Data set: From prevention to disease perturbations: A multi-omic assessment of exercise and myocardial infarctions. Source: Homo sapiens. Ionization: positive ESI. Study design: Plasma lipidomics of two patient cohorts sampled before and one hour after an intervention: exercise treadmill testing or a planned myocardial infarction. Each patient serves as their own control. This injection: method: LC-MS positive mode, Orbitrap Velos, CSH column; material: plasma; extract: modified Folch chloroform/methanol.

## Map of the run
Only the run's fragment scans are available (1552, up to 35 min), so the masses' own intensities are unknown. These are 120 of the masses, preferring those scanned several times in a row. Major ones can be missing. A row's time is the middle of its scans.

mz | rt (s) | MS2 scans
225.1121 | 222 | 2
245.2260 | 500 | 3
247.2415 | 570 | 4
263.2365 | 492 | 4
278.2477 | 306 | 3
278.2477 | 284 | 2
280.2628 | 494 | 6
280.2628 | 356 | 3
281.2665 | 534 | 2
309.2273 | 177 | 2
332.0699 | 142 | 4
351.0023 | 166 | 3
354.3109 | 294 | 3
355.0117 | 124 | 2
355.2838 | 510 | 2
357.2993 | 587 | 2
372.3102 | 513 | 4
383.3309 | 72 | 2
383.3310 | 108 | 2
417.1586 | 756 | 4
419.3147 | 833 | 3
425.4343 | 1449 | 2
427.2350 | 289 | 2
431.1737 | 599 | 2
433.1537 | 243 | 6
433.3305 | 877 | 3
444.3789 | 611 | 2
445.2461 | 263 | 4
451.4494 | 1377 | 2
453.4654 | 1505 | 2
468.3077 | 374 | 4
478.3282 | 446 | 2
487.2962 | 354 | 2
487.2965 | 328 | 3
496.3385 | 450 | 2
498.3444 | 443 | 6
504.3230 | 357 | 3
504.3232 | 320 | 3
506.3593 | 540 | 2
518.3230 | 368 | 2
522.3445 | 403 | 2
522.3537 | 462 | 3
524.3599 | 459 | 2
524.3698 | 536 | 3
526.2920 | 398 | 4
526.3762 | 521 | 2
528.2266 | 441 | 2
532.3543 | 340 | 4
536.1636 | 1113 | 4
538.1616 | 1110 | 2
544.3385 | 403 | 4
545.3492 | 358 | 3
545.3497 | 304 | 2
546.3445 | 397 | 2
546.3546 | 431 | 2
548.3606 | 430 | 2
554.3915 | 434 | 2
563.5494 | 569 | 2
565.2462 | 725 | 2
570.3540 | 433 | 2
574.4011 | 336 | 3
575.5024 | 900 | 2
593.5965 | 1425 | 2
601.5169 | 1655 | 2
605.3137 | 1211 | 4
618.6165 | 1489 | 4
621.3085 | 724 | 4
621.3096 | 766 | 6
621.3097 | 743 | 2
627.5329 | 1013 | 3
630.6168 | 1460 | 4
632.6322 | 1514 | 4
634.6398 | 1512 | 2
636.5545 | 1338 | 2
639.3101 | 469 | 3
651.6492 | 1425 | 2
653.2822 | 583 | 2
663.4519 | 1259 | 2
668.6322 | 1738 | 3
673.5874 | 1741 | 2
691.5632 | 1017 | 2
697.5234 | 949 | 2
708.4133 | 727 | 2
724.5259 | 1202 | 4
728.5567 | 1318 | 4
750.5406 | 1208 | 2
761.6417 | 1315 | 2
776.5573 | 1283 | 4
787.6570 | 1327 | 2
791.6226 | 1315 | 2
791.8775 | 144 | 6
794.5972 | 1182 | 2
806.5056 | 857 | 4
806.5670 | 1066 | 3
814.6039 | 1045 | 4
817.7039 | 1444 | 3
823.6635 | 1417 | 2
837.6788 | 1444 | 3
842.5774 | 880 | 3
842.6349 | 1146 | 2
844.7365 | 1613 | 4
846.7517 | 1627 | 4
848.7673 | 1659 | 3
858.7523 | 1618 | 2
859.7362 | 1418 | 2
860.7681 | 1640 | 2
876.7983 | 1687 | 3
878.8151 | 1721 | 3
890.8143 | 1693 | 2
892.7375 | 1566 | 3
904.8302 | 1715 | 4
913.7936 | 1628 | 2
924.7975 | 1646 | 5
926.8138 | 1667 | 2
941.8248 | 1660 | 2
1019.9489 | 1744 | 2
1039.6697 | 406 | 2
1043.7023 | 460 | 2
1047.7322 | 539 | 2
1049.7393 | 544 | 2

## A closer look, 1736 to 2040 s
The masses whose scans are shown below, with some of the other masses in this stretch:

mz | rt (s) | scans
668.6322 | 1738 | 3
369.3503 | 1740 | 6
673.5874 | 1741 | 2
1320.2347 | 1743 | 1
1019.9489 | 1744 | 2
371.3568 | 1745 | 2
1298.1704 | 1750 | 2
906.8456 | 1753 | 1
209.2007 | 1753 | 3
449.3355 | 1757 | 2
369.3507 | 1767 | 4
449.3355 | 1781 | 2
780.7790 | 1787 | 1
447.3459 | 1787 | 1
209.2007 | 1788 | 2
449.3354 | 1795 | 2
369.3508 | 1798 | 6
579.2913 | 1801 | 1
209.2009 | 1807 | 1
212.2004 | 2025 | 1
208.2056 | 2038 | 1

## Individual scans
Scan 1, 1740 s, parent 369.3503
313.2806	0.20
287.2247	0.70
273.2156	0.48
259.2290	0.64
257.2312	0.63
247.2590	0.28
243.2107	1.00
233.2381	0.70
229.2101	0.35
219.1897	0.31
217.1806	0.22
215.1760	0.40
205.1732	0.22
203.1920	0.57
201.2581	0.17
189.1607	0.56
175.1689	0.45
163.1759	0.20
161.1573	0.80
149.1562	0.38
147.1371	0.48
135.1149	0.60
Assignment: Ion formula probably C27H45+. Possibly formed in the source. Much of the strong signal is not assigned to this ion.

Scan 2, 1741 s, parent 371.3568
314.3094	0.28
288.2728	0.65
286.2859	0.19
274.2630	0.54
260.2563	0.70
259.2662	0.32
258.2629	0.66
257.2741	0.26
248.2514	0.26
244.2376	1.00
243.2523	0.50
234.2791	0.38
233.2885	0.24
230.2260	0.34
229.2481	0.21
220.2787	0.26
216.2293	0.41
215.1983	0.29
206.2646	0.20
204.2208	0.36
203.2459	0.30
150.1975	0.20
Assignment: Ion formula probably C27H45+. The selected precursor is its M+2 isotope peak.

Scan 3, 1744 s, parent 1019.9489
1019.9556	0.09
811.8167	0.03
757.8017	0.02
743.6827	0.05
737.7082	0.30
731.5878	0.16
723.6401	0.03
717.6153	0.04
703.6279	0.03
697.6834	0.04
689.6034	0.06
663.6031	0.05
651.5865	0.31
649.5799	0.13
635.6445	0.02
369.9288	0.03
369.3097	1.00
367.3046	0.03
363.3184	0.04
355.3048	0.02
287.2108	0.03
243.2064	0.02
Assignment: Ion formula probably C72H123O2+. This scan alone may not settle the call. Much of the strong signal is not assigned to this ion.

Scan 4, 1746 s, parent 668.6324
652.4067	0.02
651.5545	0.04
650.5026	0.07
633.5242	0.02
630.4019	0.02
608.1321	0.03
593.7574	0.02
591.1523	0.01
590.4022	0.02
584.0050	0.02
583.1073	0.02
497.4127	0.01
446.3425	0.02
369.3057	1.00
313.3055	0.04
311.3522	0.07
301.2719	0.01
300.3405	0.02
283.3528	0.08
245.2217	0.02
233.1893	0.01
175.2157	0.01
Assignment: Composition C45H82NO2+; not identified further. This scan alone may not settle the call.

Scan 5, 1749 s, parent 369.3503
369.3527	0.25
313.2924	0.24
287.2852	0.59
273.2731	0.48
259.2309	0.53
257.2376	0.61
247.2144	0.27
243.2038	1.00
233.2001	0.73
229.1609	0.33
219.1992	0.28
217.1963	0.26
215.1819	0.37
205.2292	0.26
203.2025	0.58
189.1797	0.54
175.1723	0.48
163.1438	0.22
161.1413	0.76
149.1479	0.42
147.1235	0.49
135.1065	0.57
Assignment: Ion formula probably C27H45+. This scan alone may not settle the call. Much of the strong signal is not assigned to this ion.

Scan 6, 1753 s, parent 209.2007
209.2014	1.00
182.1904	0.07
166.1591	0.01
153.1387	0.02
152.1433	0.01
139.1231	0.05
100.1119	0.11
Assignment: Ion C13H25N2+, likely [M+H]+ of C13H24N2; structure open.
Annotated peaks:
- 100.1119: C6H14N+
- 139.1231: C8H15N2+
- 152.1433: C10H18N+
- 153.1387: C9H17N2+
- 166.1591: C11H20N+
- 182.1904: C12H24N+
- 209.2014: precursor

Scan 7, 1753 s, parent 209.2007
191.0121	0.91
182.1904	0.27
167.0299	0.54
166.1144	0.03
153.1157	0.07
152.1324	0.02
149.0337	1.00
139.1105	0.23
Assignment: Composition C13H25N2+; not identified further. This scan alone may not settle the call. Much of the strong signal is not assigned to this ion.

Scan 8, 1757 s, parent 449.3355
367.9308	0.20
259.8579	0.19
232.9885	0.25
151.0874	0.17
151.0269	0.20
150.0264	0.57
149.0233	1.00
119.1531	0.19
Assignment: Ion formula probably C26H45N2O4+. This scan alone may not settle the call.

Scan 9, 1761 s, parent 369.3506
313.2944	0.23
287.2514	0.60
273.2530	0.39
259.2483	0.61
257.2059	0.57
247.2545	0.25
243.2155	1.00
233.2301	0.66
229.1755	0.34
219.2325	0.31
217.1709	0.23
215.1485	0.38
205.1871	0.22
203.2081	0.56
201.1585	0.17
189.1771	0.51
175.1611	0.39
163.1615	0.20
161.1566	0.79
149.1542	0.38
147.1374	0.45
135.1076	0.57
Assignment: Ion formula probably C27H45+. This scan alone may not settle the call. Much of the strong signal is not assigned to this ion.

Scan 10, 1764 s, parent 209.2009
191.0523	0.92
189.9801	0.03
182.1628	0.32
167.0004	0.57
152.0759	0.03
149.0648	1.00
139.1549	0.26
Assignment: Composition C13H25N2+; not identified further. This scan alone may not settle the call. Much of the strong signal is not assigned to this ion.

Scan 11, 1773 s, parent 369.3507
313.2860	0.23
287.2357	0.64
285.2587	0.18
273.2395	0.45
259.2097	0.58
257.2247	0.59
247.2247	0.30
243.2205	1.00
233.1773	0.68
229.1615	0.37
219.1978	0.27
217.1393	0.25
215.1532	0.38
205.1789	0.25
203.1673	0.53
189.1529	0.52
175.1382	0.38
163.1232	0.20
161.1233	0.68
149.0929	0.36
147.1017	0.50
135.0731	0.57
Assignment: Ion formula probably C27H45+. This scan alone may not settle the call. Much of the strong signal is not assigned to this ion.

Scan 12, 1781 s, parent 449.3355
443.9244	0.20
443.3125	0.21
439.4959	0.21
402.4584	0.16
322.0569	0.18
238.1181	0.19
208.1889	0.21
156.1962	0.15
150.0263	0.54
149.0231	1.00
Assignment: Ion formula probably C26H45N2O4+. This scan alone may not settle the call.

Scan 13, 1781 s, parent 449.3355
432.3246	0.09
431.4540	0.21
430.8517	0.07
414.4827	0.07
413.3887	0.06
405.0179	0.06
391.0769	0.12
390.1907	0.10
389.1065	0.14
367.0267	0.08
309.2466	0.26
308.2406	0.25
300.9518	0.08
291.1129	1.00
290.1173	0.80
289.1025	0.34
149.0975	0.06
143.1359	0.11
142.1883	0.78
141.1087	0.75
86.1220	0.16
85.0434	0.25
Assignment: Ion formula probably C26H45N2O4+. This scan alone may not settle the call. Much of the strong signal is not assigned to this ion.

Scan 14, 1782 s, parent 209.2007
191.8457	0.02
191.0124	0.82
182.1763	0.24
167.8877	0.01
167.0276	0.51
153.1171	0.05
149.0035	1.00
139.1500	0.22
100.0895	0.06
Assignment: Composition C13H25N2+; not identified further. This scan alone may not settle the call. Much of the strong signal is not assigned to this ion.

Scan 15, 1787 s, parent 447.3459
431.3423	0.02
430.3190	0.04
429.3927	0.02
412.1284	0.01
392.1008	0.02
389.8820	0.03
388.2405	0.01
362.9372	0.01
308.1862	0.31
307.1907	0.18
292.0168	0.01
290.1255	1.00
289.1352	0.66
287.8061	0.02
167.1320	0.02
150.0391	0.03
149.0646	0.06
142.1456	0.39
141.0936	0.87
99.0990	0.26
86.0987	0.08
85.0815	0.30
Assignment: Ion formula probably C28H47O4+. This scan alone may not settle the call. Much of the strong signal is not assigned to this ion.

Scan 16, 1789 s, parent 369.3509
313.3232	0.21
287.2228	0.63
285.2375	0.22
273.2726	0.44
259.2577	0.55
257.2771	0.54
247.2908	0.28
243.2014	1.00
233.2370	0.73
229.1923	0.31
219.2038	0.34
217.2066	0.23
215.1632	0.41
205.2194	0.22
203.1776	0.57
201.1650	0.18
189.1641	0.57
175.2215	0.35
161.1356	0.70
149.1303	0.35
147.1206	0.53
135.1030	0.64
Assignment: Ion formula probably C27H45+. This scan alone may not settle the call. Much of the strong signal is not assigned to this ion.

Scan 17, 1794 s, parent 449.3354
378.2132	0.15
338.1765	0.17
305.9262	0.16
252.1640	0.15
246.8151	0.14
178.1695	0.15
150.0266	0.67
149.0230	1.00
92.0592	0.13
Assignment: Ion formula probably C26H45N2O4+. This scan alone may not settle the call.

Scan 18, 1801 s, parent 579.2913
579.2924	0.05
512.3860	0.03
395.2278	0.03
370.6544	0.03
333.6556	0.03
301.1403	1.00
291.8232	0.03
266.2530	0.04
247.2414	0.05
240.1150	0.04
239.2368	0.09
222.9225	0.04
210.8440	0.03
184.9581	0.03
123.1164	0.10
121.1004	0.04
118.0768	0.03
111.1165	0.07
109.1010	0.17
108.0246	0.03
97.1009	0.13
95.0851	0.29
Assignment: Ion formula probably C32H44NaO8+.
Annotated peaks:
- 95.0851: C7H11+
- 97.1009: C7H13+
- 109.1010: C8H13+
- 111.1165: C8H15+
- 123.1164: C9H15+
- 239.2368: C16H31O+
- 247.2414: C18H31+
- 301.1403: C16H22NaO4+
- 579.2924: precursor

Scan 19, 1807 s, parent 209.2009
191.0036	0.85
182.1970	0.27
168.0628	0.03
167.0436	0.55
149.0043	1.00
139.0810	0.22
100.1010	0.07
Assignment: Composition C13H25N2+; not identified further. This scan alone may not settle the call. Much of the strong signal is not assigned to this ion.

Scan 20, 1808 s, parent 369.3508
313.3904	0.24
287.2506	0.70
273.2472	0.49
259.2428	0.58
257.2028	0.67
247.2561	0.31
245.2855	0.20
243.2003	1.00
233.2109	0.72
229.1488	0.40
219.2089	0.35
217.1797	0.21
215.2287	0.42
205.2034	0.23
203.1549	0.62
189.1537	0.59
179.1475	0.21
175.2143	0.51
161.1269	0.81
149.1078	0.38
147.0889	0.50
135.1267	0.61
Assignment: Composition C27H45+; not identified further. This scan alone may not settle the call. Much of the strong signal is not assigned to this ion.

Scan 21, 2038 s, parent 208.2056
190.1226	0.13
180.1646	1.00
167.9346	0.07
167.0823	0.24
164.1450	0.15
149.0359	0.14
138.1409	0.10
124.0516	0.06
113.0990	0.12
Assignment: Ion formula probably C14H26N+. Much of the strong signal is not assigned to this ion.

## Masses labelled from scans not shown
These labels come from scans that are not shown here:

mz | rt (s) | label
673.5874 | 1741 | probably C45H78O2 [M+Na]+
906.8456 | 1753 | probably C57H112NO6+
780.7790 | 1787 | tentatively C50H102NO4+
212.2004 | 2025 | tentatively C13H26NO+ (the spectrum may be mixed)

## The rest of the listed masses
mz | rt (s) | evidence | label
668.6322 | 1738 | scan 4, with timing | probably [M+NH4]+ of the molecule that gives 673.5874 (C45H78O2)
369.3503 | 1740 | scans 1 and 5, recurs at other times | tentatively C27H45+ (the spectrum may be mixed) (perhaps background, or a peak's tail)
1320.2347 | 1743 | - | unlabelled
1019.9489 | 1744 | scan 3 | tentatively C72H123O2+ (the spectrum may be mixed)
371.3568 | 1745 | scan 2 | perhaps an isotope peak of C27H45+
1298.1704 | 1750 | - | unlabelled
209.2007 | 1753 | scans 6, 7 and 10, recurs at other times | probably C13H24N2 [M+H]+ (perhaps background, or a peak's tail)
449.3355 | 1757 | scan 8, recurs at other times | tentatively C26H45N2O4+ (perhaps background, or a peak's tail)
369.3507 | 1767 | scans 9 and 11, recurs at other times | tentatively C27H45+ (the spectrum may be mixed) (perhaps background, or a peak's tail)
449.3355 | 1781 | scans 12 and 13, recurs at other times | tentatively C26H45N2O4+ (perhaps background, or a peak's tail)
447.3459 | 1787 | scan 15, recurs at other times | tentatively C28H47O4+ (the spectrum may be mixed) (perhaps background, or a peak's tail)
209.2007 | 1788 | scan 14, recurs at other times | probably C13H25N2+ (the spectrum may be mixed) (perhaps background, or a peak's tail)
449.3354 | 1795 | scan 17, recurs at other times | tentatively C26H45N2O4+ (perhaps background, or a peak's tail)
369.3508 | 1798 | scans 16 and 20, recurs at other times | tentatively C27H45+ (the spectrum may be mixed) (perhaps background, or a peak's tail)
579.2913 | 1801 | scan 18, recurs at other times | tentatively C32H44NaO8+ (perhaps background, or a peak's tail)
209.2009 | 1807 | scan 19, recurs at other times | probably C13H25N2+ (the spectrum may be mixed) (perhaps background, or a peak's tail)
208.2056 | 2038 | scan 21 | tentatively C14H26N+ (the spectrum may be mixed)

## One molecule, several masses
- At 1741 s, 2 masses probably come from one molecule, C45H78O2: 673.5874 [M+Na]+ and 668.6322 [M+NH4]+.